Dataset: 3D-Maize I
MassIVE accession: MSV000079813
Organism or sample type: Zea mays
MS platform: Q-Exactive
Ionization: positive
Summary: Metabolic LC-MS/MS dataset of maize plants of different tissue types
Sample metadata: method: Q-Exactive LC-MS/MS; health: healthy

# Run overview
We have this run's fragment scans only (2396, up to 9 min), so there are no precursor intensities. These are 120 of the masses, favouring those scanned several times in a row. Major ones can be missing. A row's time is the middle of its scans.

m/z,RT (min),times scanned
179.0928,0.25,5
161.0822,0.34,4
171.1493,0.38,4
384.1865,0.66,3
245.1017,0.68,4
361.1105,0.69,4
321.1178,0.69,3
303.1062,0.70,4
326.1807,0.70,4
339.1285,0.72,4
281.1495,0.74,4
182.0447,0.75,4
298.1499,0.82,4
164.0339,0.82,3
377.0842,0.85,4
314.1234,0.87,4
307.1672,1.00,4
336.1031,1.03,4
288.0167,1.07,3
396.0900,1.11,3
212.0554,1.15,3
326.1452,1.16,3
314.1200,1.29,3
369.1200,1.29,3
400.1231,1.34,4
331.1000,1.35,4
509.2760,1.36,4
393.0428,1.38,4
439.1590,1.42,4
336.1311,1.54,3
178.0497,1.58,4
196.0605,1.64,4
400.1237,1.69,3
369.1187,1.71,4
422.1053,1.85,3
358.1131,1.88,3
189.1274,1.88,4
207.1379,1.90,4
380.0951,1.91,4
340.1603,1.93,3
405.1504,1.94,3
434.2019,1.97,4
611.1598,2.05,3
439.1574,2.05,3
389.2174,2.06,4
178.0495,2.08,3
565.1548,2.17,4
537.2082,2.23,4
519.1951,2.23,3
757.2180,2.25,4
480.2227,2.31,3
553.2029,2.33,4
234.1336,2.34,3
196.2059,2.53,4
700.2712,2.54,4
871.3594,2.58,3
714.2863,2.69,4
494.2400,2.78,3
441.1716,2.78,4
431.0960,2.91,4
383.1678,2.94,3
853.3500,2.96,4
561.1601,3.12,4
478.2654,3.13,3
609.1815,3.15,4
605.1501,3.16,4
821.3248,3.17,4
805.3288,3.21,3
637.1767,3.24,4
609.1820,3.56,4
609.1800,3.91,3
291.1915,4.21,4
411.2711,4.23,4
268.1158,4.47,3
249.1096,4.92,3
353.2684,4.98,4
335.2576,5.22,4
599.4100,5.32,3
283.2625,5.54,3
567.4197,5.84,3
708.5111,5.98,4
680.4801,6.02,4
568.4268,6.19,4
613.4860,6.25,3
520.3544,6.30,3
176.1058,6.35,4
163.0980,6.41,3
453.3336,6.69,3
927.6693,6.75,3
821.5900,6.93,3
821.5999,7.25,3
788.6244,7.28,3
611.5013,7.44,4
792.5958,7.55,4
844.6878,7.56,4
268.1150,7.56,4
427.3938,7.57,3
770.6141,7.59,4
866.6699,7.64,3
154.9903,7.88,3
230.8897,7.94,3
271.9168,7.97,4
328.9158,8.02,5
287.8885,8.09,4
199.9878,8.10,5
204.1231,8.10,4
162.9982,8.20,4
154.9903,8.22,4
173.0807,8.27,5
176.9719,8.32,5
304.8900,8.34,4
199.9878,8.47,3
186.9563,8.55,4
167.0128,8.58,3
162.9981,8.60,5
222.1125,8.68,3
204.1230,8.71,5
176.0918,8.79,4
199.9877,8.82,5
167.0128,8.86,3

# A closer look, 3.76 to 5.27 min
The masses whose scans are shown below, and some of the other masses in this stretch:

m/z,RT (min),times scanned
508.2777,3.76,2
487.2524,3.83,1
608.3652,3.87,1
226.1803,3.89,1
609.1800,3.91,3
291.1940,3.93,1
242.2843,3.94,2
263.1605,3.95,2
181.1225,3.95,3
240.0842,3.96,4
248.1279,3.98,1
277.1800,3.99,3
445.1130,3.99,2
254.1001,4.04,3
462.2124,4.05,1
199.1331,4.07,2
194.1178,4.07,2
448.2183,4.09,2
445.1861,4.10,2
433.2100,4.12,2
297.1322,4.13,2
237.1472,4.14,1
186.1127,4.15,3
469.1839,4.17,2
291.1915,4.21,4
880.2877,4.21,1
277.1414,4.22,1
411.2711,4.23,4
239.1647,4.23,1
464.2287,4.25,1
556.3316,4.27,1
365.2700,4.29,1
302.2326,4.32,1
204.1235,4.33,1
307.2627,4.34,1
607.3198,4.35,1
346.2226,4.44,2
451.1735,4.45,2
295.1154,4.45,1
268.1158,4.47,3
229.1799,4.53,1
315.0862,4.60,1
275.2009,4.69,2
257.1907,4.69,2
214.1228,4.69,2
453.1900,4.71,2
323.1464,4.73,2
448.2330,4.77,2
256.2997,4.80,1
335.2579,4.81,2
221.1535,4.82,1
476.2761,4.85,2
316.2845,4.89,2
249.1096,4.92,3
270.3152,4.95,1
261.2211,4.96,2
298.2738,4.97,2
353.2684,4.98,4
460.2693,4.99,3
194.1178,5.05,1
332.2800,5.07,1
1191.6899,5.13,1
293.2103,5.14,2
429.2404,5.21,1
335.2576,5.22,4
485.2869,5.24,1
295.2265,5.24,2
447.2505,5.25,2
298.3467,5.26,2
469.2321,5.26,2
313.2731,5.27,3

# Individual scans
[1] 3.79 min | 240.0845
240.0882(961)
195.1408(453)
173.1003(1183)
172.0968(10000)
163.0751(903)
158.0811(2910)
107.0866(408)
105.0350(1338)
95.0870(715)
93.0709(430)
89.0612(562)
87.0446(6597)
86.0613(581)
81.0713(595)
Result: Ion C9H15NNaO5+, likely [M+Na]+ of C9H15NO5; structure open. Estimated probability 0.92. Likely class: Carboxylic acids and derivatives. Another ion of the same compound would help confirm this.
Fragment ions: 172.0968 C8H14NO3+; 158.0811 C7H12NO3+; 107.0866 C8H11+; 93.0709 C7H9+; 87.0446 C4H7O2+

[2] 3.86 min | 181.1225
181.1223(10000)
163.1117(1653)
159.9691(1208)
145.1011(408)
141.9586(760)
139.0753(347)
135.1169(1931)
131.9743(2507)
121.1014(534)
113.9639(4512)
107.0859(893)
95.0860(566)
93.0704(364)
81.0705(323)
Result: Ion C11H17O2+, likely [M+H]+ of C11H16O2; structure open.

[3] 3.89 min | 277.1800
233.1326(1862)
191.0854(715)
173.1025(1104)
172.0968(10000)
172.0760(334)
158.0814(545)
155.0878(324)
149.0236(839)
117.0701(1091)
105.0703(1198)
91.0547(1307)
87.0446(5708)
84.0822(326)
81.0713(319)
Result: Best ion formula, uncertain: C17H25O3+. The call may need more than this one scan. Much of the strong signal is not assigned to this ion.

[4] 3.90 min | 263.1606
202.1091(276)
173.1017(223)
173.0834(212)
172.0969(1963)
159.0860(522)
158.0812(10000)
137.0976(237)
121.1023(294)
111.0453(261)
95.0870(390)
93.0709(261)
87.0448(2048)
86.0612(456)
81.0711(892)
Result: Best ion formula, uncertain: C11H23N2O5+. Estimated probability 0.80.
Fragment ions: 172.0969 C8H14NO3+; 158.0812 C7H12NO3+; 87.0448 C4H7O2+
Possible structures (probability): NCCOCCOCCNC(=O)CCCC(=O)O as [M+H]+ (0.06); 2-(butanoylamino)-5-ethoxy-5-oxopentanoic acid, CCCC(=O)NC(CCC(=O)OCC)C(=O)O as [M+NH4]+ (0.06); something else (0.88)

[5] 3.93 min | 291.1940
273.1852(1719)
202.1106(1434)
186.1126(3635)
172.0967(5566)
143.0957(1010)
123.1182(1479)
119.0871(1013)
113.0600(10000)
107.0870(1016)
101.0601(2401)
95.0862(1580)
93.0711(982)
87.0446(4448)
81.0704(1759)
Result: Best ion formula, uncertain: C18H27O3+. Estimated probability 0.80.
Fragment ions: 273.1852 C18H25O2+; 113.0600 C6H9O2+; 101.0601 C5H9O2+; 95.0862 C7H11+; 87.0446 C4H7O2+; 81.0704 C6H9+

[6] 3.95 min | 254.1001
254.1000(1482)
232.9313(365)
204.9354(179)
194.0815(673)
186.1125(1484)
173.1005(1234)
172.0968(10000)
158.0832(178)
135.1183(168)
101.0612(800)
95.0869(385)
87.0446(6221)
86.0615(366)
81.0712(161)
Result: [M+Na]+ of C10H17NO5; best candidate, uncertain: 2-[acetyl(2-acetyloxyethyl)amino]ethyl acetate, CC(=O)OCCN(CCOC(C)=O)C(C)=O. Estimated probability 0.64.
Fragment ions: 254.1000 C10H17NNaO5+ precursor; 194.0815 C10H12NO3+; 186.1125 C9H16NO3+; 172.0968 C8H14NO3+; 87.0446 C4H7O2+
Possible structures for C10H17NO5 [M+Na]+ (probability): 2-[acetyl(2-acetyloxyethyl)amino]ethyl acetate, CC(=O)OCCN(CCOC(C)=O)C(C)=O (0.64); something else (0.36)

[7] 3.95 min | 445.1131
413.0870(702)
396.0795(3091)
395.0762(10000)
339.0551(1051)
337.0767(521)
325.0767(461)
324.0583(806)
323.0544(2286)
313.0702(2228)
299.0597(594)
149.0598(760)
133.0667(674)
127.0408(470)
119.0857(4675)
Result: Best ion formula, uncertain: C22H21O10+. Estimated probability 0.68.
Fragment ions: 413.0870 C21H17O9+; 395.0762 C21H15O8+; 323.0544 C18H11O6+; 313.0702 C17H13O6+; 149.0598 C9H9O2+; 119.0857 C9H11+

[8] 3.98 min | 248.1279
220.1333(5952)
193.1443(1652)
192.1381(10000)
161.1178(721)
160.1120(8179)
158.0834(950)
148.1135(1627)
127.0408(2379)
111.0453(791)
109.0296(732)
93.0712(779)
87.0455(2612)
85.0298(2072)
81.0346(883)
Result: Candidate ion formulas, none certain: C14H18NO3+ 0.77. Top candidate: [M+H]+ of C14H17NO3. Under C14H18NO3+: fragments: 220.1333 C13H18NO2+, 192.1381 C12H18NO+, 160.1120 C11H14N+, 81.0346 C5H5O+. Losses from the precursor: CO to 220.1333.

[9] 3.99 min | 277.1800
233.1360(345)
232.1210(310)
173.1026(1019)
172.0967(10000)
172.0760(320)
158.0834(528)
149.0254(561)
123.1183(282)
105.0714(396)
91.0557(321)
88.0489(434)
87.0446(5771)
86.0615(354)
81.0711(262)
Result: Best ion formula, uncertain: C17H25O3+. The call may need more than this one scan. Much of the strong signal is not assigned to this ion.

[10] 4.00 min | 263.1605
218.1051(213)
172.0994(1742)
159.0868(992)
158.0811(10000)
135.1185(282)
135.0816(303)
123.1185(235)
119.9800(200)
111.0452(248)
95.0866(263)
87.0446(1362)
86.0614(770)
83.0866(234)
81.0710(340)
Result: Best ion formula, uncertain: C11H23N2O5+. Estimated probability 0.80.
Fragment ions: 172.0994 C11H12N2+•; 158.0811 C7H12NO3+; 87.0446 C4H7O2+
Possible structures (probability): NCCOCCOCCNC(=O)CCCC(=O)O as [M+H]+ (0.06); 2-(butanoylamino)-5-ethoxy-5-oxopentanoic acid, CCCC(=O)NC(CCC(=O)OCC)C(=O)O as [M+NH4]+ (0.06); something else (0.88)

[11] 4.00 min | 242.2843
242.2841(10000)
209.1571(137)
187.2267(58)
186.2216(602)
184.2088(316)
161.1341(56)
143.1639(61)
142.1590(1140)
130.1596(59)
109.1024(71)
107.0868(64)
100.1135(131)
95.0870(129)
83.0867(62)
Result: [M]+ of C16H36N; probably Tetrabutylammonium, CCCC[N+](CCCC)(CCCC)CCCC or a near isomer. This scan alone may not settle the call. Estimated probability 0.82.
Fragment ions: 242.2841 C16H36N+ precursor; 186.2216 C12H28N+; 142.1590 C9H20N+; 130.1596 C8H20N+; 83.0867 C6H11+
Possible structures for C16H36N [M]+ (probability): Tetrabutylammonium, CCCC[N+](CCCC)(CCCC)CCCC (0.42); something else (0.58)

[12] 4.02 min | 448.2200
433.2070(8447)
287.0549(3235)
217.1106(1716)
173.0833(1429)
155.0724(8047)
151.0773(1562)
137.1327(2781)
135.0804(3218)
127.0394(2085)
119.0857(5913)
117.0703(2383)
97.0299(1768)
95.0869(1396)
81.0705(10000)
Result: Best ion formula, uncertain: C20H34NO10+. This scan alone may not settle the call. Estimated probability 0.60.
Fragment ions: 217.1106 C13H15NO2+•; 173.0833 C11H11NO+•; 155.0724 C11H9N+•; 137.1327 C10H17+; 135.0804 C9H11O+; 127.0394 C6H7O3+; 119.0857 C9H11+; 117.0703 C9H9+; 81.0705 C6H9+

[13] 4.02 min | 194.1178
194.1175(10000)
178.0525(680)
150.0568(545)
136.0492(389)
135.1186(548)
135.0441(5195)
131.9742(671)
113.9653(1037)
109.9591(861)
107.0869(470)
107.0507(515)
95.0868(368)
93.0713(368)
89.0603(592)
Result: Best ion formula, uncertain: C11H16NO2+. Estimated probability 0.79.
Fragment ions: 194.1175 C11H16NO2+ precursor; 135.0441 C8H7O2+

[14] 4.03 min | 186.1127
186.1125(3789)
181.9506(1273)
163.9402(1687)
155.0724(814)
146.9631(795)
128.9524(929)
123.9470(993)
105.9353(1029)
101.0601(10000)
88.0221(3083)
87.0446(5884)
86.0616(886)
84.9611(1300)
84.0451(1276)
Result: Best ion formula, uncertain: C9H16NO3+. Estimated probability 0.78.
Fragment ions: 186.1125 C9H16NO3+ precursor; 101.0601 C5H9O2+; 87.0446 C4H7O2+; 84.0451 C4H6NO+

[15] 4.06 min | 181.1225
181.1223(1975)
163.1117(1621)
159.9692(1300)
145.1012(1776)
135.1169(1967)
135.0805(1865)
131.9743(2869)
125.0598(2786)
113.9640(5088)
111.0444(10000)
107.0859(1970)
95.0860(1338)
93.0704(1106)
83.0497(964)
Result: Ion C11H17O2+, likely [M+H]+ of C11H16O2; structure open. Estimated probability 0.76.
Fragment ions: 181.1223 C11H17O2+ precursor; 163.1117 C11H15O+; 145.1012 C11H13+; 135.1169 C10H15+; 135.0805 C9H11O+; 125.0598 C7H9O2+; 111.0444 C6H7O2+; 107.0859 C8H11+; 95.0860 C7H11+; 93.0704 C7H9+; 83.0497 C5H7O+

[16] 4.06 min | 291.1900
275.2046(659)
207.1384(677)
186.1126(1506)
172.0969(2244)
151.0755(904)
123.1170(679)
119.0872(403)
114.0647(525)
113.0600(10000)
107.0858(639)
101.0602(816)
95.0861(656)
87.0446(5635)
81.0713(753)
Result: Candidate ion formulas, none certain: C13H27N2O5+ 0.10. Small ions: 123.1170 C9H15+, 113.0600 C6H9O2+, 107.0858 C8H11+, 101.0602 C5H9O2+, 95.0861 C7H11+, 87.0446 C4H7O2+.

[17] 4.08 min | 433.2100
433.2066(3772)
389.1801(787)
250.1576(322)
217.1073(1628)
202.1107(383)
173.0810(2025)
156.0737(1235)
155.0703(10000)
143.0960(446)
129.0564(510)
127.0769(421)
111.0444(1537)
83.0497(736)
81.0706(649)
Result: Small ions: 111.0444 C6H7O2+, 83.0497 C5H7O+, 81.0706 C6H9+.

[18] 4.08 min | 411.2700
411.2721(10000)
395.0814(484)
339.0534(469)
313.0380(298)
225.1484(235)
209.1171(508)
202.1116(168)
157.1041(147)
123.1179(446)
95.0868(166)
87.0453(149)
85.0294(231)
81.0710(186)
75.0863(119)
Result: Small ions: 123.1179 C9H15+, 85.0294 C4H5O2+.

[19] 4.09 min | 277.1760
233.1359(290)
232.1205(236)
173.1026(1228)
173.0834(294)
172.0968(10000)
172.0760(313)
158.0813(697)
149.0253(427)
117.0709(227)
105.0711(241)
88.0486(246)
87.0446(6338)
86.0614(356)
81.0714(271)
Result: Best ion formula, uncertain: C12H25N2O5+. Estimated probability 0.90.
Fragment ions: 172.0968 C8H14NO3+; 158.0813 C7H12NO3+; 87.0446 C4H7O2+

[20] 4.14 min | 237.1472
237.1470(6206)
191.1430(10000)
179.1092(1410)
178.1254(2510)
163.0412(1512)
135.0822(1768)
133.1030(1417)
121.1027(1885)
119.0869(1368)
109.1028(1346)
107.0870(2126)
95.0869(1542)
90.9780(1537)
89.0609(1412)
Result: Losses from the precursor: CH2O2 to 191.1430.

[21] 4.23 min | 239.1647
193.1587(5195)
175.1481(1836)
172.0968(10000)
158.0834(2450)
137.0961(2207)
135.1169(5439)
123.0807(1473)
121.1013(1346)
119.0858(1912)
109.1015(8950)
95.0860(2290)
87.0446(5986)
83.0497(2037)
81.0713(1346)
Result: Best ion formula, uncertain: C14H23O3+. Estimated probability 0.70.
Fragment ions: 193.1587 C13H21O+; 175.1481 C13H19+; 137.0961 C9H13O+; 135.1169 C10H15+; 123.0807 C8H11O+; 121.1013 C9H13+; 119.0858 C9H11+; 109.1015 C8H13+; 95.0860 C7H11+; 87.0446 C4H7O2+; 83.0497 C5H7O+

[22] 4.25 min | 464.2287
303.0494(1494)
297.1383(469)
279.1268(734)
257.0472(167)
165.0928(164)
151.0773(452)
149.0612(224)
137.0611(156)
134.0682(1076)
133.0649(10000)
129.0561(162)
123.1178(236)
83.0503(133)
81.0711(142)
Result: Best ion formula, uncertain: C24H34NO8+. Another ion of the same compound would help confirm this. Estimated probability 0.73.
Fragment ions: 133.0649 C9H9O+

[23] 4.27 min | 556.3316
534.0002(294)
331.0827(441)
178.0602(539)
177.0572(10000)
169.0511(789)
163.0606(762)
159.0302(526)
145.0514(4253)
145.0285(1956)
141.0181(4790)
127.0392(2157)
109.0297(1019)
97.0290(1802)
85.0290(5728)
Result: Best ion formula, uncertain: C25H50NO12+. Estimated probability 0.67.
Fragment ions: 177.0572 C13H7N+•; 163.0606 C6H11O5+; 145.0285 C9H5O2+; 141.0181 C6H5O4+; 127.0392 C6H7O3+; 97.0290 C5H5O2+; 85.0290 C4H5O2+

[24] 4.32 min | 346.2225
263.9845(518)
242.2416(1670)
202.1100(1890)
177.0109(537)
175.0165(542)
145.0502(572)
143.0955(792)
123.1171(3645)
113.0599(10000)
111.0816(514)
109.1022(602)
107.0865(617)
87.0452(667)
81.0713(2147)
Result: Best ion formula, uncertain: C17H32NO6+. Estimated probability 0.82.
Fragment ions: 145.0502 C6H9O4+; 123.1171 C9H15+; 113.0599 C6H9O2+; 111.0816 C7H11O+; 109.1022 C8H13+; 107.0865 C8H11+

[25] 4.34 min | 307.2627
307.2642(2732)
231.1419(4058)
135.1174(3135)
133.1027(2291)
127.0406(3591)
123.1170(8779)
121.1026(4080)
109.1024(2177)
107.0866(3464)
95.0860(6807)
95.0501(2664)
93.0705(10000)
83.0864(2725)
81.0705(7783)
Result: Small ions: 135.1174 C10H15+, 123.1170 C9H15+, 107.0866 C8H11+, 95.0860 C7H11+, 95.0501 C6H7O+, 93.0705 C7H9+, 83.0864 C6H11+, 81.0705 C6H9+.

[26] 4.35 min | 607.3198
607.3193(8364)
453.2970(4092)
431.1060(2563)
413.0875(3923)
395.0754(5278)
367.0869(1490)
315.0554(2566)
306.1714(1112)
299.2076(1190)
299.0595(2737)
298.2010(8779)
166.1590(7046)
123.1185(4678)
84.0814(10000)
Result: Small ions: 166.1590 C11H20N+, 84.0814 C5H10N+. Commonly read as 84.0814 (lysine or pipecolate immonium), though other structures fit.

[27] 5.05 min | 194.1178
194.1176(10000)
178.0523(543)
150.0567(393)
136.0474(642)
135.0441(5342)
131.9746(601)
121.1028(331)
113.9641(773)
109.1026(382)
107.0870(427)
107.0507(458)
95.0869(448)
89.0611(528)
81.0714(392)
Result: The ion is C11H16NO2+. This scan alone may not settle the call. Estimated probability 0.97.
Fragment ions: 194.1176 C11H16NO2+ precursor; 135.0441 C8H7O2+

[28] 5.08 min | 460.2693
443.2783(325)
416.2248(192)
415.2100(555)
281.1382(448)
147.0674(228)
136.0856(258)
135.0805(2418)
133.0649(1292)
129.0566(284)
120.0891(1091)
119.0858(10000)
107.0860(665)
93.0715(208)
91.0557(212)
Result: Ion C26H38NO6+, likely [M+NH4]+ of C26H34O6; structure open. This scan alone may not settle the call. Estimated probability 0.76.
Fragment ions: 281.1382 C15H21O5+; 135.0805 C9H11O+; 133.0649 C9H9O+; 119.0858 C9H11+; 107.0860 C8H11+

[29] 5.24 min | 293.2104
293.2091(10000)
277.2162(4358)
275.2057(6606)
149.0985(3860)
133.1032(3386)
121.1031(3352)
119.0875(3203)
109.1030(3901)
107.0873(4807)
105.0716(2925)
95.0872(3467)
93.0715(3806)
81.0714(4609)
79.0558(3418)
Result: No confident match or formula.

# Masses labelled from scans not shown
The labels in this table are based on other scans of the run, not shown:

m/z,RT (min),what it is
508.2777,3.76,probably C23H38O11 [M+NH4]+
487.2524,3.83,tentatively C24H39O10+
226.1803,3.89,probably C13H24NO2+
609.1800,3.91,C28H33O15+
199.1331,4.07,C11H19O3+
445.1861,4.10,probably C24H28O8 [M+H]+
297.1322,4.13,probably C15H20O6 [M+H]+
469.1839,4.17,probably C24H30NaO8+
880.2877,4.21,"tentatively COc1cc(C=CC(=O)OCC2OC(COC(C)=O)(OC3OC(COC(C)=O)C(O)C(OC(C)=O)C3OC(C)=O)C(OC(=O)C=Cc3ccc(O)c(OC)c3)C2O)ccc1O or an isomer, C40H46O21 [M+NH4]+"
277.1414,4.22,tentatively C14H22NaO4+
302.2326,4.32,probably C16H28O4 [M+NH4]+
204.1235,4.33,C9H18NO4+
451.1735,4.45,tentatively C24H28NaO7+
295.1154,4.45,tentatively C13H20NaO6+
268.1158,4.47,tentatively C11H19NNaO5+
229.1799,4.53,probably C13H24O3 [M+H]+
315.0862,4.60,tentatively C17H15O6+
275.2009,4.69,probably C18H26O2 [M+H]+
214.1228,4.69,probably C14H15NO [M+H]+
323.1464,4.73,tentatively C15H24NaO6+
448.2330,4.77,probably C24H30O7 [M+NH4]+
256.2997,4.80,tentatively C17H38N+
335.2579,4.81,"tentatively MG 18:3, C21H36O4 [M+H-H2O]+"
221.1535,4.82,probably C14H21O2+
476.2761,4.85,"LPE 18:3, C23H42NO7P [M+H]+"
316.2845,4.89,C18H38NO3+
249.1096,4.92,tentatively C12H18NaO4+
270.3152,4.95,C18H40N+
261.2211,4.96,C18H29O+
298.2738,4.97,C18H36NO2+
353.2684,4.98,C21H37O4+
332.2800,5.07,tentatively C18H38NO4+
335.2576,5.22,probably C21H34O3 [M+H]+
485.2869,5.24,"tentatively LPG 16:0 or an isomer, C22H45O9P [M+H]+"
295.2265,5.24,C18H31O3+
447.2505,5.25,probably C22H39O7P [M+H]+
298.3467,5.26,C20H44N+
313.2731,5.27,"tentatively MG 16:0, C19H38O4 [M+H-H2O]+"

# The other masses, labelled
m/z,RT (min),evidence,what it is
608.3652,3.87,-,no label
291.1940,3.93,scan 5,tentatively C18H27O3+
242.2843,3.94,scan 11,"likely Tetrabutylammonium or an isomer, C16H36N [M]+, usually a lab contaminant"
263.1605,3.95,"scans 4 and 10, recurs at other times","tentatively C11H23N2O5+ (perhaps background, or a peak's tail)"
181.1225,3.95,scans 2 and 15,probably C11H16O2 [M+H]+
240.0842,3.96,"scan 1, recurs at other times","probably C9H15NO5 [M+Na]+ (perhaps background, or a peak's tail)"
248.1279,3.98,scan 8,no label
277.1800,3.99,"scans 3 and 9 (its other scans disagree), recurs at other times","tentatively C17H25O3+ (the spectrum may be mixed) (perhaps background, or a peak's tail)"
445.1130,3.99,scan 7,tentatively C22H21O10+
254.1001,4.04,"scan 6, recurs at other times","tentatively 2-[acetyl(2-acetyloxyethyl)amino]ethyl acetate, C10H17NO5 [M+Na]+, usually a lab contaminant (perhaps background, or a peak's tail)"
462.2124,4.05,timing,probably [M+NH4]+ of the molecule that gives 445.1861 (C24H28O8)
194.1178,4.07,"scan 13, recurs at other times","tentatively C11H16NO2+ (perhaps background, or a peak's tail)"
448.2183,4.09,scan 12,tentatively C20H34NO10+
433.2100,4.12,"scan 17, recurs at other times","no label (perhaps background, or a peak's tail)"
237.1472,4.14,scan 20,no label
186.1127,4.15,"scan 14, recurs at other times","tentatively C9H16NO3+ (perhaps background, or a peak's tail)"
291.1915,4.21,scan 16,no label
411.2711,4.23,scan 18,no label
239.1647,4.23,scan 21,tentatively C14H23O3+
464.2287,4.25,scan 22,tentatively C24H34NO8+
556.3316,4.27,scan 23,tentatively C25H50NO12+
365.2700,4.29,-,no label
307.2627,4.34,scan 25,no label
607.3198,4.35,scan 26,no label
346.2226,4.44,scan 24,tentatively C17H32NO6+
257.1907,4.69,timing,probably [M+H-H2O]+ of the molecule that gives 275.2009 (C18H26O2)
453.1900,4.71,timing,probably [M+Na]+ of the molecule that gives 448.2330 (C24H30O7)
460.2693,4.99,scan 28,probably C26H34O6 [M+NH4]+
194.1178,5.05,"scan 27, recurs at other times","probably C11H16NO2+ (perhaps background, or a peak's tail)"
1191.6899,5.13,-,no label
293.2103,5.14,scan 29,no label
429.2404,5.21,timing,probably [M+H-H2O]+ of the molecule that gives 447.2505 (C22H39O7P)
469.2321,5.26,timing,probably [M+Na]+ of the molecule that gives 447.2505 (C22H39O7P)

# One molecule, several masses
- At 4.10 min, 2 masses probably come from one molecule, C24H28O8: 445.1861 [M+H]+ and 462.2124 [M+NH4]+.
- At 4.69 min, 2 masses probably come from one molecule, C18H26O2: 275.2009 [M+H]+ and 257.1907 [M+H-H2O]+.
- At 4.77 min, 2 masses probably come from one molecule, C24H30O7: 448.2330 [M+NH4]+ and 453.1900 [M+Na]+.
- At 5.25 min, 3 masses probably come from one molecule, C22H39O7P: 447.2505 [M+H]+, 469.2321 [M+Na]+ and 429.2404 [M+H-H2O]+.